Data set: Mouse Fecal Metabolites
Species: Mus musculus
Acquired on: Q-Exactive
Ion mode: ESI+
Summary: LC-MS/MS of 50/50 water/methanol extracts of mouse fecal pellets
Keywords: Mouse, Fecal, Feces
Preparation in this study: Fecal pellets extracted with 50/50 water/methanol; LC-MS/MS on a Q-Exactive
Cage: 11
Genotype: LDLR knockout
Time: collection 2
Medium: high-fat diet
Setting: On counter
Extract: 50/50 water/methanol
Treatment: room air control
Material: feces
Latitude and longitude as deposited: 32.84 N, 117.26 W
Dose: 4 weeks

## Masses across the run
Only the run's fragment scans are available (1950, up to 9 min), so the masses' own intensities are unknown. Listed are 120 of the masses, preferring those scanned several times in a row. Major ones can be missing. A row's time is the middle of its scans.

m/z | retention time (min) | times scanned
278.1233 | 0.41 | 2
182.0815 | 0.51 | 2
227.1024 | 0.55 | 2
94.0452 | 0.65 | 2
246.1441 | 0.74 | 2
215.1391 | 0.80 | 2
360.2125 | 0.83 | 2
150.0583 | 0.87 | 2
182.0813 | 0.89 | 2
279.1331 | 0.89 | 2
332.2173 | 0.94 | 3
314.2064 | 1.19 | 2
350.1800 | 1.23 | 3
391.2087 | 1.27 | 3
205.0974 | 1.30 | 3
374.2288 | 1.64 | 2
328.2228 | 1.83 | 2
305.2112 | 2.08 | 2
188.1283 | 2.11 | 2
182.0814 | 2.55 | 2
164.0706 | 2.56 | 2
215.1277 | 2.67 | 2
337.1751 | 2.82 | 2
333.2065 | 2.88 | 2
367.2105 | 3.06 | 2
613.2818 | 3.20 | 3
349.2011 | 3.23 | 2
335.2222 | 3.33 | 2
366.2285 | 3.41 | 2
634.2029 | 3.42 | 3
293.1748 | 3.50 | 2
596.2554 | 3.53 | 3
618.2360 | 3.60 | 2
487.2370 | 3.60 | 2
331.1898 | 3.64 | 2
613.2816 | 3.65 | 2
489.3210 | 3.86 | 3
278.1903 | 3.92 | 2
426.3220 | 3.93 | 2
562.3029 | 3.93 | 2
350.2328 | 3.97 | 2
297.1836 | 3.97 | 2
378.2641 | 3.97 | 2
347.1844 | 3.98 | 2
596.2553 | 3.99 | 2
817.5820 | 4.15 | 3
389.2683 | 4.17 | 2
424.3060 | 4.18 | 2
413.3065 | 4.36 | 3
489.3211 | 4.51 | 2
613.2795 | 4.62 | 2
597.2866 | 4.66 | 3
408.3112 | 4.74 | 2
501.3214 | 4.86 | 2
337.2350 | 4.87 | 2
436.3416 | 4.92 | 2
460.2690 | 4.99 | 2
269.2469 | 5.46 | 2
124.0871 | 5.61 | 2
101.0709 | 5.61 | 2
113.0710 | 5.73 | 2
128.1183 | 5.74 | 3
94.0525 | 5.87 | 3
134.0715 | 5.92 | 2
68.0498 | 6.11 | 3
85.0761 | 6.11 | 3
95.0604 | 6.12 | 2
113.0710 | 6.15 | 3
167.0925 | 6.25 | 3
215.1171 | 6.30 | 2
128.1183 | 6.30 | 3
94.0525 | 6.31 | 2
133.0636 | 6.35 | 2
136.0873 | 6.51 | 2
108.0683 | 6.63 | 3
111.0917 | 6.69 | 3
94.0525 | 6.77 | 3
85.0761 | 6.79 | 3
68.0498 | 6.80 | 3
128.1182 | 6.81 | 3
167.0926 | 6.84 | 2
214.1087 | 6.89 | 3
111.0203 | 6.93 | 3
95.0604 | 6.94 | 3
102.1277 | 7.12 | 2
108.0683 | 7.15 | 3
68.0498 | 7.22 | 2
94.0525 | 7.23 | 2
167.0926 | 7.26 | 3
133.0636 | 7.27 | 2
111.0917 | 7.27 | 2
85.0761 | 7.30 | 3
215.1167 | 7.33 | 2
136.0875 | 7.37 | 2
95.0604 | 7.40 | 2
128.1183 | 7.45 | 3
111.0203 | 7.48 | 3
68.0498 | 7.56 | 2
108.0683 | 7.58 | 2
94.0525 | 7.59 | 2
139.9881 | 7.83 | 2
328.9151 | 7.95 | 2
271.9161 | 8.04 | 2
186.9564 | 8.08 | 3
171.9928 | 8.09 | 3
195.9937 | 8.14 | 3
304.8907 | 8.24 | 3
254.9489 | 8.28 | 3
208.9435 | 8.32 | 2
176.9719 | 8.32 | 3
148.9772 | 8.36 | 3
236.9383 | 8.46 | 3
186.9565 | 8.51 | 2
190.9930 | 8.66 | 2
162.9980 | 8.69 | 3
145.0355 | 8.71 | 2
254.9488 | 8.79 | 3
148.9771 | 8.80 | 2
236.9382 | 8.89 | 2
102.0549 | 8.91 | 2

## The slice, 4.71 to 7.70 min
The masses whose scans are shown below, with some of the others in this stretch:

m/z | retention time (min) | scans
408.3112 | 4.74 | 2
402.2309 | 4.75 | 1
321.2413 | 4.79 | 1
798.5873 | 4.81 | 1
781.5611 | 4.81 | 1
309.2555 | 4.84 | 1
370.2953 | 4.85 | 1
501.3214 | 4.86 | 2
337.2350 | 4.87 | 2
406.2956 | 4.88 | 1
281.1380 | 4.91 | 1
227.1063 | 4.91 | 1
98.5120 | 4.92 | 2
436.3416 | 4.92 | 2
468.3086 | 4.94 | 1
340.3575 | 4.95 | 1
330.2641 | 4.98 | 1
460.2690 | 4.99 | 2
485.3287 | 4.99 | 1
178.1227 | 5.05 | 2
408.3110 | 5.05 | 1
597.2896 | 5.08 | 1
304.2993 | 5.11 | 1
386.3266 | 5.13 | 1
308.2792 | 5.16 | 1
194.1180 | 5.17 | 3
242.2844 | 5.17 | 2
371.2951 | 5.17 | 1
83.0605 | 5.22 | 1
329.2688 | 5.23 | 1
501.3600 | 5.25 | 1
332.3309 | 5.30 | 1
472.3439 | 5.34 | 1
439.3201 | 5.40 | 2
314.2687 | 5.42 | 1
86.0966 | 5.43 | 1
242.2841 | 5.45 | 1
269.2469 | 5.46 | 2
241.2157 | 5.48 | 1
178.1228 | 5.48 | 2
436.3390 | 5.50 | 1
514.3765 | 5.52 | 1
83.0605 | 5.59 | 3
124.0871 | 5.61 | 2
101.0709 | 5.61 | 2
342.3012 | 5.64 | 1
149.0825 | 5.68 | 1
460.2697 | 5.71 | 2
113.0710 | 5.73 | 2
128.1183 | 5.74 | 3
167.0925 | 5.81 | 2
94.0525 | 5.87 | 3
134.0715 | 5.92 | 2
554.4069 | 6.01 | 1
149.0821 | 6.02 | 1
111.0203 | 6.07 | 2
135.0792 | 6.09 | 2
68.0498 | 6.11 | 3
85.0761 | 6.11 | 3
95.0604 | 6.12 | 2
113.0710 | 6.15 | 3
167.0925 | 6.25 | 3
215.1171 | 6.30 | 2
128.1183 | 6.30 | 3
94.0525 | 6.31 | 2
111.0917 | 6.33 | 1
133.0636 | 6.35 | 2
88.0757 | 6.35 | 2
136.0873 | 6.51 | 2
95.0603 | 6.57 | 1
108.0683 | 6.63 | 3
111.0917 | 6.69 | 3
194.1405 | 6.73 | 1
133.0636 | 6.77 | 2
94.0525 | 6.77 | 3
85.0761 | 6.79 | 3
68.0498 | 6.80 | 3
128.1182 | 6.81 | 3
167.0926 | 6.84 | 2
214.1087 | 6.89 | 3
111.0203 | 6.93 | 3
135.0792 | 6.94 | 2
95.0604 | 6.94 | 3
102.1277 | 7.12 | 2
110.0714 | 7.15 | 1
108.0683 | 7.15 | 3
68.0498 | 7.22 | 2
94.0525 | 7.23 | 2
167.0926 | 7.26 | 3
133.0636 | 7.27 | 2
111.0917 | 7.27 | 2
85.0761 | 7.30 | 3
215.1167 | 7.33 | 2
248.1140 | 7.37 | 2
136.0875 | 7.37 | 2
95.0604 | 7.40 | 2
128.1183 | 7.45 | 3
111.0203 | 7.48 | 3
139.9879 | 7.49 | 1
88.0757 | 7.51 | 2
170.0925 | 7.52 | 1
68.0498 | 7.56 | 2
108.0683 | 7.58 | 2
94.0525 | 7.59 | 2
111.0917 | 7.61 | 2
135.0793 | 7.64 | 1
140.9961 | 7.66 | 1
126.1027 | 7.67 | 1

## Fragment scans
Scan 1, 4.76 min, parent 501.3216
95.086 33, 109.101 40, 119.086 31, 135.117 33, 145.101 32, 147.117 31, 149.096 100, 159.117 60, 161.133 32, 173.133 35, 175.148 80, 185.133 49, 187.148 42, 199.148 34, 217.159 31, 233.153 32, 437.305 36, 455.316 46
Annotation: Ion formula C30H45O6+; adduct and structure open. (p = 1.00). Likely class: Prenol lipids.
Annotated peaks: 455.316 = C29H43O4+ loss of CH2O2 | 437.305 = C29H41O3+ loss of CH2O2 + H2O | 233.153 = C15H21O2+ | 217.159 = C15H21O+ | 199.148 = C15H19+ | 187.148 = C14H19+ | 185.133 = C14H17+ | 175.148 = C13H19+ | 173.133 = C13H17+ | 161.133 = C12H17+ | 159.117 = C12H15+ | 149.096 = C10H13O+ | 147.117 = C11H15+ | 145.101 = C11H13+ | 135.117 = C10H15+ | 119.086 = C9H11+ | 109.101 = C8H13+ | 95.086 = C7H11+

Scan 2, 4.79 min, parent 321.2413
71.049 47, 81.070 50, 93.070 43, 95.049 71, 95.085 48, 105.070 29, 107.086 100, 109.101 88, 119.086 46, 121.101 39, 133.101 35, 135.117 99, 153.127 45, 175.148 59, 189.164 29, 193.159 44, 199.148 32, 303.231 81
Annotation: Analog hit: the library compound | CC(C=O)=CCCC(C)C1CCC(C)C12CC=C(C)C(O)C2 | [M+H-H2O]+ | delta +34.0055 | +H2O2. Ion formula C20H33O3+. Treat the relationship as a lead only.
Annotated peaks: 303.231 = C20H31O2+ loss of H2O | 189.164 = C14H21+ | 175.148 = C13H19+ | 135.117 = C10H15+ | 133.101 = C10H13+ | 121.101 = C9H13+ | 119.086 = C9H11+ | 109.101 = C8H13+ | 107.086 = C8H11+ | 105.070 = C8H9+ | 95.085 = C7H11+ | 93.070 = C7H9+ | 81.070 = C6H9+ | 71.049 = C4H7O+

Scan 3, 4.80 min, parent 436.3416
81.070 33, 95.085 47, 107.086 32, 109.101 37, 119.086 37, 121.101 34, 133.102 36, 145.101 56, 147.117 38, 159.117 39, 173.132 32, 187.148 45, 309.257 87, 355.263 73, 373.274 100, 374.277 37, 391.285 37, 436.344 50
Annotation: Ion formula C26H46NO4+; adduct and structure open. (p = 0.91). Likely class: Steroids and steroid derivatives.
Annotated peaks: 436.344 = precursor | 391.285 = C24H39O4+ loss of C2H7N | 373.274 = C24H37O3+ | 355.263 = C24H35O2+ | 309.257 = C23H33+ | 187.148 = C14H19+ | 173.132 = C13H17+ | 159.117 = C12H15+ | 147.117 = C11H15+ | 145.101 = C11H13+ | 133.102 = C10H13+ | 121.101 = C9H13+ | 119.086 = C9H11+ | 109.101 = C8H13+ | 107.086 = C8H11+ | 95.085 = C7H11+ | 81.070 = C6H9+

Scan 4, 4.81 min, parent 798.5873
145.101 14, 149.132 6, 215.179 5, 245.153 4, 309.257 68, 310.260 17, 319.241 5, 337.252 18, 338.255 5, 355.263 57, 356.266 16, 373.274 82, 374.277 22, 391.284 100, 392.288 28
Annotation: Ion formula C48H80NO8+; adduct and structure open. This ion alone may not settle the call. (p = 0.95).
Annotated peaks: 391.284 = C24H39O4+ | 373.274 = C24H37O3+ | 355.263 = C24H35O2+ | 337.252 = C24H33O+ | 319.241 = C24H31+ | 309.257 = C23H33+ | 215.179 = C16H23+ | 149.132 = C11H17+ | 145.101 = C11H13+

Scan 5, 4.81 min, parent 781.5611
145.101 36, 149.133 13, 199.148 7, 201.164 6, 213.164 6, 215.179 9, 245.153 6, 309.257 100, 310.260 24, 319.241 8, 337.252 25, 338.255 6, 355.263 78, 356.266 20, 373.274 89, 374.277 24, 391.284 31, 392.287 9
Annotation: Ion formula C48H77O8+; adduct and structure open. (p = 1.00). Likely class: Steroids and steroid derivatives.
Annotated peaks: 391.284 = C24H39O4+ | 373.274 = C24H37O3+ | 355.263 = C24H35O2+ | 337.252 = C24H33O+ | 319.241 = C24H31+ | 309.257 = C23H33+ | 245.153 = C16H21O2+ | 215.179 = C16H23+ | 213.164 = C16H21+ | 201.164 = C15H21+ | 199.148 = C15H19+ | 149.133 = C11H17+ | 145.101 = C11H13+

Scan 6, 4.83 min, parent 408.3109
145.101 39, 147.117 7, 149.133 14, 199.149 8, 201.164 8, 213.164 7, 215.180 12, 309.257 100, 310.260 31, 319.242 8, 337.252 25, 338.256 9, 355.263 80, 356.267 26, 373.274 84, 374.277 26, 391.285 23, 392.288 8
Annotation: C24H38O4, [M+NH4]+: 12-Ketolithocholic acid or an isomer (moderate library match). C12CCC(C(C)CCC(=O)O)C1(C)C(=O)CC1C2CCC2CC(O)CCC21C. Belongs to Lipids and lipid-like molecules > Steroids and steroid derivatives.
Annotated peaks: 391.285 = C24H39O4+ loss of NH3 | 373.274 = C24H37O3+ loss of H2O + NH3 | 355.263 = C24H35O2+ loss of 2 H2O + NH3 | 337.252 = C24H33O+ | 309.257 = C23H33+ | 215.180 = C16H23+ | 213.164 = C16H21+ | 201.164 = C15H21+ | 199.149 = C15H19+ | 149.133 = C11H17+ | 147.117 = C11H15+ | 145.101 = C11H13+

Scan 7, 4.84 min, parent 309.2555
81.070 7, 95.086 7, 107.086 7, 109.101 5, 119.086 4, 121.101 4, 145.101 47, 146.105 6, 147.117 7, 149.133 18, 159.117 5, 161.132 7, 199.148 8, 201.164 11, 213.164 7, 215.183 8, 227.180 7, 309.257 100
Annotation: Ion formula C23H33+; adduct and structure open. Possibly formed in the source. (p = 0.92).
Annotated peaks: 309.257 = precursor | 227.180 = C17H23+ loss of C6H10 | 213.164 = C16H21+ loss of C7H12 | 201.164 = C15H21+ | 199.148 = C15H19+ | 161.132 = C12H17+ | 159.117 = C12H15+ | 149.133 = C11H17+ | 147.117 = C11H15+ | 145.101 = C11H13+ | 121.101 = C9H13+ | 119.086 = C9H11+ | 109.101 = C8H13+ | 107.086 = C8H11+ | 95.086 = C7H11+ | 81.070 = C6H9+

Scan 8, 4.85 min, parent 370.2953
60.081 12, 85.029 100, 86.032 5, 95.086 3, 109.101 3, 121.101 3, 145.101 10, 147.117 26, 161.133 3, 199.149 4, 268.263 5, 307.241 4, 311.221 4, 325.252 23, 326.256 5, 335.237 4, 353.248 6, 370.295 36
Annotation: Fragments are those of a acylcarnitine. Mass fits CAR 14:1, C21H39NO4, as [M+H]+.
Annotated peaks: 370.295 = precursor | 268.263 = C17H34NO+ | 147.117 = C11H15+ | 145.101 = C11H13+ | 85.029 = C4H5O2+ | 60.081 = C3H10N+

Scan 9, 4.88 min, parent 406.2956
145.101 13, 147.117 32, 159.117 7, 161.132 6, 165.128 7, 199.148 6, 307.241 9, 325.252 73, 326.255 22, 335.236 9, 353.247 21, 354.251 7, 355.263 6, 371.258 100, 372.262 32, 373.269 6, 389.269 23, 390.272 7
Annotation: Likely formula C24H36O4 ([M+NH4]+, ion C24H40NO4+). (p = 0.98). Likely class: Steroids and steroid derivatives.
Annotated peaks: 389.269 = C24H37O4+ loss of NH3 | 371.258 = C24H35O3+ loss of H2O + NH3 | 353.247 = C24H33O2+ loss of 2 H2O + NH3 | 335.236 = C24H31O+ | 325.252 = C23H33O+ | 307.241 = C23H31+ | 199.148 = C15H19+ | 165.128 = C11H17O+ | 161.132 = C12H17+ | 159.117 = C12H15+ | 147.117 = C11H15+ | 145.101 = C11H13+
Ranked candidates for C24H36O4 [M+NH4]+: 3,12-Diketocholanic acid, CC(CCC(=O)O)C1CCC2C3CCC4CC(=O)CCC4(C)C3CC(=O)C12C, p=0.45 | 3,7-Diketocholanic acid, CC(CCC(=O)O)C1CCC2C3C(=O)CC4CC(=O)CCC4(C)C3CCC12C, p=0.07 | none of these, p=0.48

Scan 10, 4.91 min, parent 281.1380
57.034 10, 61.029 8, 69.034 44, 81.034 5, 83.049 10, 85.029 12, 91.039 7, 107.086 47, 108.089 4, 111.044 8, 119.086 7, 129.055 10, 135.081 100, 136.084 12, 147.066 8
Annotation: Ion formula C15H21O5+; adduct and structure open. (p = 1.00).
Annotated peaks: 147.066 = C6H11O4+ | 135.081 = C9H11O+ | 129.055 = C6H9O3+ | 119.086 = C9H11+ | 111.044 = C6H7O2+ | 107.086 = C8H11+ | 91.039 = C3H7O3+ | 85.029 = C4H5O2+ | 83.049 = C5H7O+ | 81.034 = C5H5O+ | 69.034 = C4H5O+ | 61.029 = C2H5O2+ | 57.034 = C3H5O+
Ranked candidates for C15H22O6 [M+H-H2O]+: Cc1ccc(C2OC(CO)C(O)C(C(O)CO)O2)cc1C, p=0.27 | Cc1ccc(C2OCC(O)C(C(O)C(O)CO)O2)cc1C, p=0.09 | Cc1ccc(C2OCC(O)C(C(O)C(O)CO)O2)c(C)c1, p=0.07 | none of these, p=0.57

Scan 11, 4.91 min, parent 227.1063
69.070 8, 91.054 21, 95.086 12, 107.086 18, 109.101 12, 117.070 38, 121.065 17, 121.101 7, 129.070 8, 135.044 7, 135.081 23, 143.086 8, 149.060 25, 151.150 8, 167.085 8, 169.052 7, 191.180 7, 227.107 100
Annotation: Best ion formula, uncertain: C15H15O2+. (p = 0.89).
Annotated peaks: 227.107 = precursor | 167.085 = C13H11+ loss of C2H4O2 | 149.060 = C9H9O2+ loss of C6H6 | 143.086 = C11H11+ loss of C4H4O2 | 135.081 = C9H11O+ loss of C6H4O | 135.044 = C8H7O2+ loss of C7H8 | 129.070 = C10H9+ loss of C5H6O2 | 121.065 = C8H9O+ | 117.070 = C9H9+ | 107.086 = C8H11+ | 95.086 = C7H11+ | 91.054 = C7H7+ | 69.070 = C5H9+

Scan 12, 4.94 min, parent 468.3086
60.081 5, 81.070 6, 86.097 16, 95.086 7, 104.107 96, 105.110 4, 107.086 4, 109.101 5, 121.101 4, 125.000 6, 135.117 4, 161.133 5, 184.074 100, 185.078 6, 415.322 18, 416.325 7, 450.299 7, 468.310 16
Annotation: Level 3: LPC 14:0 | C22H46NO7P | [M+H]+. Branching and the place of the chain on the backbone are not determined.
Annotated peaks: 468.310 = precursor | 450.299 = C22H45NO6P+ loss of H2O | 184.074 = C5H15NO4P+ | 161.133 = C12H17+ | 125.000 = C2H6O4P+ | 109.101 = C8H13+ | 104.107 = C5H14NO+ | 95.086 = C7H11+ | 86.097 = C5H12N+ | 81.070 = C6H9+ | 60.081 = C3H10N+

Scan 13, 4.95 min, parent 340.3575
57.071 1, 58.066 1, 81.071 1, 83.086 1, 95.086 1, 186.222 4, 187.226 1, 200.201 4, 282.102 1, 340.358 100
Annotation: Ion formula C22H46NO+; adduct and structure open. (p = 1.00).
Annotated peaks: 340.358 = precursor | 200.201 = C12H26NO+ | 186.222 = C12H28N+ | 95.086 = C7H11+ | 83.086 = C6H11+ | 81.071 = C6H9+ | 58.066 = C3H8N+ | 57.071 = C4H9+

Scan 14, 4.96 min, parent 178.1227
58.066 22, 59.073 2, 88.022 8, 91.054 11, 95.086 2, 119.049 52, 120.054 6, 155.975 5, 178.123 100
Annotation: Ion formula C11H16NO+; adduct and structure open. (p = 1.00).
Annotated peaks: 178.123 = precursor | 119.049 = C8H7O+ loss of C3H9N | 95.086 = C7H11+ loss of C4H5NO | 91.054 = C7H7+ loss of C4H9NO | 58.066 = C3H8N+
Ranked candidates for C11H16NO [M]+: (3-formylphenyl)methyl-trimethylazanium, C[N+](C)(C)Cc1cccc(C=O)c1, p=0.28 | (2-formylphenyl)methyl-trimethylazanium, C[N+](C)(C)Cc1ccccc1C=O, p=0.27 | trimethyl(phenacyl)azanium, C[N+](C)(C)CC(=O)c1ccccc1, p=0.16 | (4-formylphenyl)methyl-trimethylazanium, C[N+](C)(C)Cc1ccc(C=O)cc1, p=0.04 | none of these, p=0.25

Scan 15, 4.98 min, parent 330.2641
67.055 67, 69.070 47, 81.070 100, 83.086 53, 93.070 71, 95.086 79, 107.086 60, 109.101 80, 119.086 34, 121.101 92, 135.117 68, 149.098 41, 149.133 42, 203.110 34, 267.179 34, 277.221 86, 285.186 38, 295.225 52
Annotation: Ion formula C18H36NO4+; adduct and structure open. (p = 1.00).
Annotated peaks: 295.225 = C18H31O3+ loss of H2O + NH3 | 149.133 = C11H17+ | 135.117 = C10H15+ | 121.101 = C9H13+ | 119.086 = C9H11+ | 109.101 = C8H13+ | 107.086 = C8H11+ | 95.086 = C7H11+ | 93.070 = C7H9+ | 83.086 = C6H11+ | 81.070 = C6H9+ | 69.070 = C5H9+ | 67.055 = C5H7+

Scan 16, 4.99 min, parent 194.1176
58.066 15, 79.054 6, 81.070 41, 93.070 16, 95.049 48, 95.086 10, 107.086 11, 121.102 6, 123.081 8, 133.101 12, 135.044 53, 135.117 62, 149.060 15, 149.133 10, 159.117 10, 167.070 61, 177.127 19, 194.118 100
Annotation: Ion formula C11H16NO2+; adduct and structure open. (p = 0.94).
Annotated peaks: 194.118 = precursor | 149.060 = C9H9O2+ loss of C2H7N | 135.117 = C10H15+ loss of CHNO2 | 135.044 = C8H7O2+ loss of C3H9N | 133.101 = C10H13+ loss of CH3NO2 | 123.081 = C8H11O+ loss of C3H5NO | 121.102 = C9H13+ loss of C2H3NO2 | 107.086 = C8H11+ loss of C3H5NO2 | 95.086 = C7H11+ loss of C4H5NO2 | 95.049 = C6H7O+ loss of C5H9NO | 93.070 = C7H9+ | 81.070 = C6H9+ | 79.054 = C6H7+ | 58.066 = C3H8N+

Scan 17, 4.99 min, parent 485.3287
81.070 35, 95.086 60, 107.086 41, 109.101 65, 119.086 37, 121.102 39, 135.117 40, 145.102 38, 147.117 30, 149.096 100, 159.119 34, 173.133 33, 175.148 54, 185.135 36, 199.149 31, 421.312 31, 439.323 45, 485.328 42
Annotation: Level 3: related to the [M+H]+ ion of Enoxolone, CC1(C(=O)O)CCC2(C)CCC3(C)C(=C2C1)CC(=O)C1C2(C)CCC(O)C(C)(C)C2CCC13C, with +O -H2 (+13.9793 Da). Ion C30H45O5+, neutral C30H44O5. The formula is firmer than the structure.
Annotated peaks: 485.328 = precursor | 439.323 = C29H43O3+ loss of CH2O2 | 421.312 = C29H41O2+ loss of CH2O2 + H2O | 199.149 = C15H19+ | 175.148 = C13H19+ | 173.133 = C13H17+ | 149.096 = C10H13O+ | 147.117 = C11H15+ | 145.102 = C11H13+ | 135.117 = C10H15+ | 121.102 = C9H13+ | 119.086 = C9H11+ | 109.101 = C8H13+ | 107.086 = C8H11+ | 95.086 = C7H11+ | 81.070 = C6H9+

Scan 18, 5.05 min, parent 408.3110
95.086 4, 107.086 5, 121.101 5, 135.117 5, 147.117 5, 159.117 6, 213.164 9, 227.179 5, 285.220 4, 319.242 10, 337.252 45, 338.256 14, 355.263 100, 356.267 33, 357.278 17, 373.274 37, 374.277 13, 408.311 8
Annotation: Ion formula C24H42NO4+; adduct and structure open. (p = 1.00). Likely class: Steroids and steroid derivatives.
Annotated peaks: 408.311 = precursor | 373.274 = C24H37O3+ loss of H2O + NH3 | 355.263 = C24H35O2+ loss of 2 H2O + NH3 | 337.252 = C24H33O+ | 319.242 = C24H31+ | 213.164 = C16H21+ | 159.117 = C12H15+ | 147.117 = C11H15+ | 135.117 = C10H15+ | 121.101 = C9H13+ | 107.086 = C8H11+

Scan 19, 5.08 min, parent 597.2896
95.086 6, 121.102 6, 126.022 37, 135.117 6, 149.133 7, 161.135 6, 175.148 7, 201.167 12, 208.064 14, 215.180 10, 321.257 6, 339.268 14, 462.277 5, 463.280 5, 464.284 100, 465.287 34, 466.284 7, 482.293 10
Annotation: [M+NH4]+ of C26H45NO9S2: Taurochenodeoxycholic acid 3-sulfate, CC(CCC(=O)NCCS(=O)(=O)O)C1CCC2C3C(O)CC4CC(OS(=O)(=O)O)CCC4(C)C3CCC12C, or an isomer much like it. (p = 0.90). Likely class: Steroids and steroid derivatives.
Annotated peaks: 466.284 = C22H44NO7S+ | 464.284 = C22H42NO9+ | 463.280 = C25H39N2O6+ | 339.268 = C24H35O+ | 215.180 = C16H23+ | 208.064 = C7H14NO4S+ | 201.167 = C12H25S+ | 175.148 = C13H19+ | 149.133 = C11H17+ | 135.117 = C10H15+ | 126.022 = C2H8NO3S+ | 121.102 = C9H13+ | 95.086 = C7H11+
Ranked candidates for C26H45NO9S2 [M+NH4]+: Taurochenodeoxycholic acid 3-sulfate, CC(CCC(=O)NCCS(=O)(=O)O)C1CCC2C3C(O)CC4CC(OS(=O)(=O)O)CCC4(C)C3CCC12C, p=0.38 | Taurochenodeoxycholic acid 7-sulfate, CC(CCC(=O)NCCS(=O)(=O)O)C1CCC2C3C(OS(=O)(=O)O)CC4CC(O)CCC4(C)C3CCC12C, p=0.12 | taurodeoxycholic acid 3-sulfate, CC(CCC(=O)NCCS(=O)(=O)O)C1CCC2C3CCC4CC(OS(=O)(=O)O)CCC4(C)C3CC(O)C12C, p=0.09 | none of these, p=0.41

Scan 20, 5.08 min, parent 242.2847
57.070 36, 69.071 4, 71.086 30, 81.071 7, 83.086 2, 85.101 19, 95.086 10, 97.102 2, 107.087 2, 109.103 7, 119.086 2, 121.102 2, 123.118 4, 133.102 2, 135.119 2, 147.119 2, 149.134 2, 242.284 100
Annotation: Ion formula C16H36N+; adduct and structure open. (p = 1.00). Likely class: Organonitrogen compounds.
Annotated peaks: 242.284 = precursor | 97.102 = C7H13+ | 85.101 = C6H13+ | 83.086 = C6H11+ | 71.086 = C5H11+ | 69.071 = C5H9+ | 57.070 = C4H9+

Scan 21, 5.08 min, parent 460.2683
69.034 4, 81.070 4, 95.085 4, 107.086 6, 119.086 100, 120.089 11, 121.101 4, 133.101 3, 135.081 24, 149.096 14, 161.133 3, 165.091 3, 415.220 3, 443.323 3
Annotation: Small ions: 135.081 C9H11O+, 119.086 C9H11+, 107.086 C8H11+. Formula candidates: C26H38NO6+ 0.44. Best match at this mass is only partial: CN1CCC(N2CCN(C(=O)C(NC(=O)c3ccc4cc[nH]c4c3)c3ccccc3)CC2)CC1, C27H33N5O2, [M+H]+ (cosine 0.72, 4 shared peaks).

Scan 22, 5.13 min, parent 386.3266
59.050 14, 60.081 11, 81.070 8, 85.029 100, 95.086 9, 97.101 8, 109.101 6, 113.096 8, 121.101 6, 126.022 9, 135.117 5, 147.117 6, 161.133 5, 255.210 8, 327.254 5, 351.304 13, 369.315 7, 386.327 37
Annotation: Fragments are those of a acylcarnitine. Mass fits CAR 15:0, C22H43NO4, as [M+H]+.
Annotated peaks: 386.327 = precursor | 327.254 = C19H35O4+ loss of C3H9N | 255.210 = C19H27+ | 161.133 = C12H17+ | 147.117 = C11H15+ | 135.117 = C10H15+ | 121.101 = C9H13+ | 113.096 = C7H13O+ | 109.101 = C8H13+ | 97.101 = C7H13+ | 95.086 = C7H11+ | 85.029 = C4H5O2+ | 81.070 = C6H9+ | 60.081 = C3H10N+ | 59.050 = C3H7O+

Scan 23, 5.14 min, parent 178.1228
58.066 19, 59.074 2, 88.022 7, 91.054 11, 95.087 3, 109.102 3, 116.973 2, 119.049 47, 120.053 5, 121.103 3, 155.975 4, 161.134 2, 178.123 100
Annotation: Ion formula C11H16NO+; adduct and structure open. (p = 1.00).
Annotated peaks: 178.123 = precursor | 119.049 = C8H7O+ loss of C3H9N | 95.087 = C7H11+ loss of C4H5NO | 91.054 = C7H7+ loss of C4H9NO | 58.066 = C3H8N+
Ranked candidates for C11H16NO [M]+: (3-formylphenyl)methyl-trimethylazanium, C[N+](C)(C)Cc1cccc(C=O)c1, p=0.28 | (2-formylphenyl)methyl-trimethylazanium, C[N+](C)(C)Cc1ccccc1C=O, p=0.27 | trimethyl(phenacyl)azanium, C[N+](C)(C)CC(=O)c1ccccc1, p=0.16 | (4-formylphenyl)methyl-trimethylazanium, C[N+](C)(C)Cc1ccc(C=O)cc1, p=0.04 | none of these, p=0.25

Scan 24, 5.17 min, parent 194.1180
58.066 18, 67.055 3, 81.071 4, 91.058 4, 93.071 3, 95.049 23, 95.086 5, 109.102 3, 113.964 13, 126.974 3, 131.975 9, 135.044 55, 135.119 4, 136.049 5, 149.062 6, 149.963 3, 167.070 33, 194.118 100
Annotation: Ion formula C11H16NO2+; adduct and structure open. (p = 0.97).
Annotated peaks: 194.118 = precursor | 135.044 = C8H7O2+ loss of C3H9N | 109.102 = C8H13+ loss of C3H3NO2 | 95.086 = C7H11+ loss of C4H5NO2 | 95.049 = C6H7O+ loss of C5H9NO | 93.071 = C7H9+ | 81.071 = C6H9+ | 67.055 = C5H7+ | 58.066 = C3H8N+

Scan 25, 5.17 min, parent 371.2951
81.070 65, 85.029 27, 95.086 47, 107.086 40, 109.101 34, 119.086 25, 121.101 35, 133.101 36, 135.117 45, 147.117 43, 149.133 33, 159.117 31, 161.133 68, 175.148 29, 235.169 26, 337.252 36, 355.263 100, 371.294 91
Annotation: Ion formula C25H39O2+; adduct and structure open. (p = 1.00). Likely class: Steroids and steroid derivatives.
Annotated peaks: 371.294 = precursor | 355.263 = C24H35O2+ loss of CH4 | 337.252 = C24H33O+ | 235.169 = C15H23O2+ | 175.148 = C13H19+ | 161.133 = C12H17+ | 159.117 = C12H15+ | 149.133 = C11H17+ | 147.117 = C11H15+ | 135.117 = C10H15+ | 133.101 = C10H13+ | 121.101 = C9H13+ | 119.086 = C9H11+ | 109.101 = C8H13+ | 107.086 = C8H11+ | 95.086 = C7H11+ | 85.029 = C4H5O2+ | 81.070 = C6H9+

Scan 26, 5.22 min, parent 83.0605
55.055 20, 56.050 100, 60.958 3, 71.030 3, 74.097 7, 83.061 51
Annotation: Likely formula C4H6N2 ([M+H]+, ion C4H7N2+). (p = 0.95).
Annotated peaks: 83.061 = precursor | 56.050 = C3H6N+ loss of HCN
Ranked candidates for C4H6N2 [M+H]+: Fomepizole, Cc1cn[nH]c1, p=0.48 | 4-methylimidazole, Cc1cnc[nH]1, p=0.06 | none of these, p=0.46

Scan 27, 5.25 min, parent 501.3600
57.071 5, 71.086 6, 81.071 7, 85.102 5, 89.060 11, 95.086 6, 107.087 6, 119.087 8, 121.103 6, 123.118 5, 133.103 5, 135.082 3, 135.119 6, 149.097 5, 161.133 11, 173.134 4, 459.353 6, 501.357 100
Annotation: Best ion formula, uncertain: C31H49O5+. A better scan would help confirm this.

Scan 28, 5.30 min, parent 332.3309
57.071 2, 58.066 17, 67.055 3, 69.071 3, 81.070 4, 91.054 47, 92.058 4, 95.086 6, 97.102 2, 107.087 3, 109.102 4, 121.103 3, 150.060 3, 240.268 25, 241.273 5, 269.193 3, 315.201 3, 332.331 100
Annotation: [M]+ of C23H42N; probably Benzyl-dimethyl-tetradecylammonium, CCCCCCCCCCCCCC[N+](C)(C)Cc1ccccc1 or a near isomer. (p = 0.89). Likely class: Benzene and substituted derivatives.
Annotated peaks: 332.331 = precursor | 240.268 = C16H34N+ loss of C7H8 | 97.102 = C7H13+ | 95.086 = C7H11+ | 91.054 = C7H7+ | 81.070 = C6H9+ | 69.071 = C5H9+ | 67.055 = C5H7+ | 58.066 = C3H8N+ | 57.071 = C4H9+

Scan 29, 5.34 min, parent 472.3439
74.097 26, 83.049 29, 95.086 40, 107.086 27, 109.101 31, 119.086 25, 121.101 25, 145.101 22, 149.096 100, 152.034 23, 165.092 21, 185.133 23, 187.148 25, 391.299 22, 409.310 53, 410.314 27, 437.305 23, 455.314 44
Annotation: Best ion formula, uncertain: C29H46NO4+. This ion alone may not settle the call. (p = 0.63).
Annotated peaks: 455.314 = C29H43O4+ loss of NH3 | 437.305 = C29H41O3+ loss of H2O + NH3 | 409.310 = C28H41O2+ loss of CH5NO2 | 391.299 = C28H39O+ | 187.148 = C14H19+ | 185.133 = C14H17+ | 165.092 = C10H13O2+ | 152.034 = C7H6NO3+ | 149.096 = C10H13O+ | 145.101 = C11H13+ | 121.101 = C9H13+ | 119.086 = C9H11+ | 109.101 = C8H13+ | 107.086 = C8H11+ | 95.086 = C7H11+ | 83.049 = C5H7O+

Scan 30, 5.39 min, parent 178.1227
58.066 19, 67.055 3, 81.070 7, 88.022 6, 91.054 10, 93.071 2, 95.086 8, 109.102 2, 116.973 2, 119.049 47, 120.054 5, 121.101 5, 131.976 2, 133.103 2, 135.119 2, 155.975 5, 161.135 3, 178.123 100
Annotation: Ion formula C11H16NO+; adduct and structure open. (p = 1.00).
Annotated peaks: 178.123 = precursor | 121.101 = C9H13+ loss of C2H3NO | 119.049 = C8H7O+ loss of C3H9N | 95.086 = C7H11+ loss of C4H5NO | 93.071 = C7H9+ loss of C4H7NO | 91.054 = C7H7+ loss of C4H9NO | 81.070 = C6H9+ loss of C5H7NO | 67.055 = C5H7+ | 58.066 = C3H8N+
Ranked candidates for C11H16NO [M]+: (3-formylphenyl)methyl-trimethylazanium, C[N+](C)(C)Cc1cccc(C=O)c1, p=0.27 | (2-formylphenyl)methyl-trimethylazanium, C[N+](C)(C)Cc1ccccc1C=O, p=0.27 | trimethyl(phenacyl)azanium, C[N+](C)(C)CC(=O)c1ccccc1, p=0.16 | (4-formylphenyl)methyl-trimethylazanium, C[N+](C)(C)Cc1ccc(C=O)cc1, p=0.04 | none of these, p=0.26

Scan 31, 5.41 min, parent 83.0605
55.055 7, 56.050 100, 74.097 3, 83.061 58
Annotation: Likely formula C4H6N2 ([M+H]+, ion C4H7N2+). (p = 0.97).
Annotated peaks: 83.061 = precursor | 56.050 = C3H6N+ loss of HCN
Ranked candidates for C4H6N2 [M+H]+: Fomepizole, Cc1cn[nH]c1, p=0.38 | 4-methylimidazole, Cc1cnc[nH]1, p=0.07 | none of these, p=0.55

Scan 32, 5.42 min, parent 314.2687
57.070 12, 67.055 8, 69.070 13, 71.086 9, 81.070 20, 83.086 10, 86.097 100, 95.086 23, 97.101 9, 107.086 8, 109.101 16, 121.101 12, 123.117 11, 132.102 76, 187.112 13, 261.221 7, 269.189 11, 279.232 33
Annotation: Ion formula C18H36NO3+; adduct and structure open. (p = 1.00).
Annotated peaks: 279.232 = C18H31O2+ loss of H2O + NH3 | 261.221 = C18H29O+ loss of 2 H2O + NH3 | 123.117 = C9H15+ | 121.101 = C9H13+ | 109.101 = C8H13+ | 107.086 = C8H11+ | 97.101 = C7H13+ | 95.086 = C7H11+ | 83.086 = C6H11+ | 81.070 = C6H9+ | 71.086 = C5H11+ | 69.070 = C5H9+ | 67.055 = C5H7+ | 57.070 = C4H9+

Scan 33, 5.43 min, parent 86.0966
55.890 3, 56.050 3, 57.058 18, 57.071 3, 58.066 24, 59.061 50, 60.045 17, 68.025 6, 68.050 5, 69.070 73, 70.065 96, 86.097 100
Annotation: Ion formula C5H12N+; adduct and structure open. Possibly formed in the source. (p = 1.00).
Annotated peaks: 86.097 = precursor | 70.065 = C4H8N+ loss of CH4 | 69.070 = C5H9+ loss of NH3 | 58.066 = C3H8N+ loss of C2H4

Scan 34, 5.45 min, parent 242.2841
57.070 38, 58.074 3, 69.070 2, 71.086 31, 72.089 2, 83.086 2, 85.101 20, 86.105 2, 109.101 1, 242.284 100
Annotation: Ion formula C16H36N+; adduct and structure open. (p = 1.00). Likely class: Organonitrogen compounds.
Annotated peaks: 242.284 = precursor | 85.101 = C6H13+ | 83.086 = C6H11+ | 71.086 = C5H11+ | 69.070 = C5H9+ | 57.070 = C4H9+

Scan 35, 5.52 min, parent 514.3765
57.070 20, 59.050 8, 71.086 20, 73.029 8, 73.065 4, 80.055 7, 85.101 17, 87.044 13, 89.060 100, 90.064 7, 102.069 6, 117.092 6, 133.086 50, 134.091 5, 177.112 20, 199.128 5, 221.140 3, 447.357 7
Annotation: Small ions: 89.060 C4H9O2+, 87.044 C4H7O2+, 85.101 C6H13+, 73.029 C3H5O2+, 71.086 C5H11+, 59.050 C3H7O+, 57.070 C4H9+. Formula candidates: C28H52NO7+ 0.24. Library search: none.

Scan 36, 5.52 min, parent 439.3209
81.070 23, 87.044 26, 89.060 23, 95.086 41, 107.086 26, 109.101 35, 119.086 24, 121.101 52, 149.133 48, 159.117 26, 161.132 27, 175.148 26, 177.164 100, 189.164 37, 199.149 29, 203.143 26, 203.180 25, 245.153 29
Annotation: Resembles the [M+H-H2O]+ spectrum of 3-Hydroxy-11-ursen-28,13-olide (CC1CCC23CCC4(C)C5(C)CCC6C(C)(C)C(O)CCC6(C)C5C=CC4(OC2=O)C3C1C, m/z 437.3414); the precursor differs by +O -CH2. Ion formula C29H43O3+. The link is tentative.
Annotated peaks: 203.180 = C15H23+ | 203.143 = C14H19O+ | 199.149 = C15H19+ | 189.164 = C14H21+ | 177.164 = C13H21+ | 175.148 = C13H19+ | 161.132 = C12H17+ | 159.117 = C12H15+ | 149.133 = C11H17+ | 121.101 = C9H13+ | 119.086 = C9H11+ | 109.101 = C8H13+ | 107.086 = C8H11+ | 95.086 = C7H11+ | 81.070 = C6H9+

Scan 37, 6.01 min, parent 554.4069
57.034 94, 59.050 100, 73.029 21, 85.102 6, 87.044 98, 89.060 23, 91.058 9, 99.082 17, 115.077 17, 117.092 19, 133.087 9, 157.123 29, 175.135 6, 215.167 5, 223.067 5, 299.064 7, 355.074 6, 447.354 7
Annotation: Small ions: 157.123 C9H17O2+, 89.060 C4H9O2+, 87.044 C4H7O2+, 85.102 C6H13+, 73.029 C3H5O2+, 59.050 C3H7O+, 57.034 C3H5O+. No confident formula. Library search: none.

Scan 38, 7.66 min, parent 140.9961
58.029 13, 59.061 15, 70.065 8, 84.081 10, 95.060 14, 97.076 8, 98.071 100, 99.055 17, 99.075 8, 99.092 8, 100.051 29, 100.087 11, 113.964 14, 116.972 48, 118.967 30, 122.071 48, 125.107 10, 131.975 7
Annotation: No confident formula. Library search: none.

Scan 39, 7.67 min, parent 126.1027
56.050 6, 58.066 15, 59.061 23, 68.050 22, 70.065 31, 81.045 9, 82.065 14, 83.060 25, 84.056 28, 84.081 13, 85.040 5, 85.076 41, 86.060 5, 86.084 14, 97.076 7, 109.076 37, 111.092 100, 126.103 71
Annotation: Ion formula C6H12N3+; adduct and structure open. (p = 1.00).
Annotated peaks: 126.103 = precursor | 109.076 = C6H9N2+ loss of NH3 | 97.076 = C5H9N2+ loss of CH3N | 85.076 = C4H9N2+ loss of C2H3N | 84.081 = C5H10N+ loss of CH2N2 | 84.056 = C3H6N3+ loss of C3H6 | 83.060 = C4H7N2+ loss of C2H5N | 82.065 = C5H8N+ loss of CH4N2 | 81.045 = C4H5N2+ loss of C2H7N | 70.065 = C4H8N+ loss of C2H4N2 | 68.050 = C4H6N+ loss of C2H6N2 | 59.061 = C2H7N2+ loss of C4H5N | 58.066 = C3H8N+ loss of C3H4N2 | 56.050 = C3H6N+ loss of C3H6N2

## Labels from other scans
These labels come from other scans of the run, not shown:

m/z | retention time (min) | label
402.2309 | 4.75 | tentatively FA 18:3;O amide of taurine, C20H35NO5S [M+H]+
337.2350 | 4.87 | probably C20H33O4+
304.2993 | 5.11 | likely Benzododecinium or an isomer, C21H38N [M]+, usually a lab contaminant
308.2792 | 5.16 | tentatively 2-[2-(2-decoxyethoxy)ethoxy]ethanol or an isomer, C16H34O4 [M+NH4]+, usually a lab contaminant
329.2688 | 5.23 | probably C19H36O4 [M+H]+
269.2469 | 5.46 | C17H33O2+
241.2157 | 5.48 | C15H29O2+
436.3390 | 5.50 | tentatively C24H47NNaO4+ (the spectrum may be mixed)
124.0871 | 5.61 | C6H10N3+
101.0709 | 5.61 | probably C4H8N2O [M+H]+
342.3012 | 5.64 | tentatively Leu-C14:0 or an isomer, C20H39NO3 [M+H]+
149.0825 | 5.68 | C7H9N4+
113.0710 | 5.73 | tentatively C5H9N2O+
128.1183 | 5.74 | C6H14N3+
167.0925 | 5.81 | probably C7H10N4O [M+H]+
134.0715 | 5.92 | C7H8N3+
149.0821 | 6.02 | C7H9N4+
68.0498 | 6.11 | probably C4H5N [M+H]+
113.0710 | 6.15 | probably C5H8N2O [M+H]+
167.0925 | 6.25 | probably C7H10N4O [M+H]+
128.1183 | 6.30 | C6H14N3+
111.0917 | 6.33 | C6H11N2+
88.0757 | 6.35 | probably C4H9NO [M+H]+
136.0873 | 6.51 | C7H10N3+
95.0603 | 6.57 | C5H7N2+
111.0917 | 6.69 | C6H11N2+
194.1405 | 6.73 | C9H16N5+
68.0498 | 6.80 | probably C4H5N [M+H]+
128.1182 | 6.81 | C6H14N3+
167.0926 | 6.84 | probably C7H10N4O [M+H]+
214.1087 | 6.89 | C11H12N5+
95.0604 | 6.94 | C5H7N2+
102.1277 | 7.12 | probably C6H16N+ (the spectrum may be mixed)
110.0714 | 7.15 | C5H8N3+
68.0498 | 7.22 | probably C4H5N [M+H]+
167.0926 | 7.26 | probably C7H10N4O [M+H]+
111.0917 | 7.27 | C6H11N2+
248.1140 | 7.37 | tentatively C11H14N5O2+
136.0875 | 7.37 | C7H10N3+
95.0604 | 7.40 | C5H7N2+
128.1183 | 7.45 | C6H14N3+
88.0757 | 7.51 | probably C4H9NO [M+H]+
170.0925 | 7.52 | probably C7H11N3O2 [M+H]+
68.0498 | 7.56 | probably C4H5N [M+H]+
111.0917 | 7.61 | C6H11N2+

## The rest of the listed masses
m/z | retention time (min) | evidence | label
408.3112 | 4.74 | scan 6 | tentatively 12-Ketolithocholic acid or an isomer, C24H38O4 [M+NH4]+
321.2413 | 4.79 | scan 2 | C20H33O3+
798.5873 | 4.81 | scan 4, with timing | probably [2M+NH4]+ of the molecule that gives 408.3112 (tentatively 12-Ketolithocholic acid or an isomer)
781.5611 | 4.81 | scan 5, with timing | probably [2M+H]+ of the molecule that gives 408.3112 (tentatively 12-Ketolithocholic acid or an isomer)
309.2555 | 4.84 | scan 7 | probably C23H33+
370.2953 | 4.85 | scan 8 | CAR 14:1, C21H39NO4 [M+H]+
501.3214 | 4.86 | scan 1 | C30H45O6+
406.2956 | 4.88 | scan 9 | probably C24H36O4 [M+NH4]+
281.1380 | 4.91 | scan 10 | C15H21O5+
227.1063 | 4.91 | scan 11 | tentatively C15H15O2+
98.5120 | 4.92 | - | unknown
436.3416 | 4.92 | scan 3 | C26H46NO4+
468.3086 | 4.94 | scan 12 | LPC 14:0, C22H46NO7P [M+H]+
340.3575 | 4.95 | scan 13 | C22H46NO+
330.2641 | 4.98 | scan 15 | C18H36NO4+
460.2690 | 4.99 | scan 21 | unknown
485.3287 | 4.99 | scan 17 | probably C30H44O5 [M+H]+
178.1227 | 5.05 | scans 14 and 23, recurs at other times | C11H16NO+ (perhaps background, or a peak's tail)
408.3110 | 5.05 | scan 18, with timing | C24H42NO4+, though it may just be [M+Na]+ of the molecule that gives 386.3266 (CAR 15:0)
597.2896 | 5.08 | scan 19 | Taurochenodeoxycholic acid 3-sulfate or an isomer, C26H45NO9S2 [M+NH4]+
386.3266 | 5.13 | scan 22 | CAR 15:0, C22H43NO4 [M+H]+
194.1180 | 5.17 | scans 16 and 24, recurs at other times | C11H16NO2+ (perhaps background, or a peak's tail)
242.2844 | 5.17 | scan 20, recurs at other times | C16H36N+ (perhaps background, or a peak's tail)
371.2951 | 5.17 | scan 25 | C25H39O2+
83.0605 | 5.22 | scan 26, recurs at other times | probably C4H6N2 [M+H]+ (perhaps background, or a peak's tail)
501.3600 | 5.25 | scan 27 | tentatively C31H49O5+
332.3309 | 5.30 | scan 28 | likely Benzyl-dimethyl-tetradecylammonium or an isomer, C23H42N [M]+, usually a lab contaminant
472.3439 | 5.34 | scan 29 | tentatively C29H46NO4+
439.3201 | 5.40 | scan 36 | C29H43O3+
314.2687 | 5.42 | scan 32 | C18H36NO3+
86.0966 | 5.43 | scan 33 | C5H12N+
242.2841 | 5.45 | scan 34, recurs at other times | C16H36N+ (perhaps background, or a peak's tail)
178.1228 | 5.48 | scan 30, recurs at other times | C11H16NO+ (perhaps background, or a peak's tail)
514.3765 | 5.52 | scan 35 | unknown
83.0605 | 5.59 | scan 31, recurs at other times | probably C4H6N2 [M+H]+ (perhaps background, or a peak's tail)
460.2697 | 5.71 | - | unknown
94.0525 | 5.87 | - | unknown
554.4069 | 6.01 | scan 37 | unknown
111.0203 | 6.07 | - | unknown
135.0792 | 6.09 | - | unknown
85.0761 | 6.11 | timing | probably [M+NH4]+ of the molecule that gives 68.0498 (C4H5N)
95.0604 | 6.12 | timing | probably [M+H-H2O]+ of the molecule that gives 113.0710 (C5H8N2O)
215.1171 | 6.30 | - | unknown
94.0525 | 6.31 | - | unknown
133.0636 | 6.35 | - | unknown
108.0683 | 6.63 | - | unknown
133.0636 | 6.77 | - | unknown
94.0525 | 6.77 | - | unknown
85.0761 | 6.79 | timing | probably [M+NH4]+ of the molecule that gives 68.0498 (C4H5N)
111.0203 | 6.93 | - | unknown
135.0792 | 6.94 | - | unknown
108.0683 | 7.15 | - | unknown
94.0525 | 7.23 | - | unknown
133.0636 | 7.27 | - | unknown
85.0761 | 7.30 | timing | probably [M+NH4]+ of the molecule that gives 68.0498 (C4H5N)
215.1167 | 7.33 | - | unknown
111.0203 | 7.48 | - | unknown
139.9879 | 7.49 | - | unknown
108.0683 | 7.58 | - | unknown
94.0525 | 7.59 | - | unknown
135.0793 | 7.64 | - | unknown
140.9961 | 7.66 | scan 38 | unknown
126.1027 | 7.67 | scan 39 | C6H12N3+

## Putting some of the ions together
- At 4.74 min, 3 masses probably come from one molecule, tentatively 12-Ketolithocholic acid or an isomer (C24H38O4): 408.3112 [M+NH4]+, 781.5611 [2M+H]+ and 798.5873 [2M+NH4]+.
- At 6.11 min, 2 masses probably come from one molecule, C4H5N: 68.0498 [M+H]+ and 85.0761 [M+NH4]+.
- At 6.15 min, 2 masses probably come from one molecule, C5H8N2O: 113.0710 [M+H]+ and 95.0604 [M+H-H2O]+.
- At 6.80 min, 2 masses probably come from one molecule, C4H5N: 68.0498 [M+H]+ and 85.0761 [M+NH4]+.
- At 7.22 min, 2 masses probably come from one molecule, C4H5N: 68.0498 [M+H]+ and 85.0761 [M+NH4]+.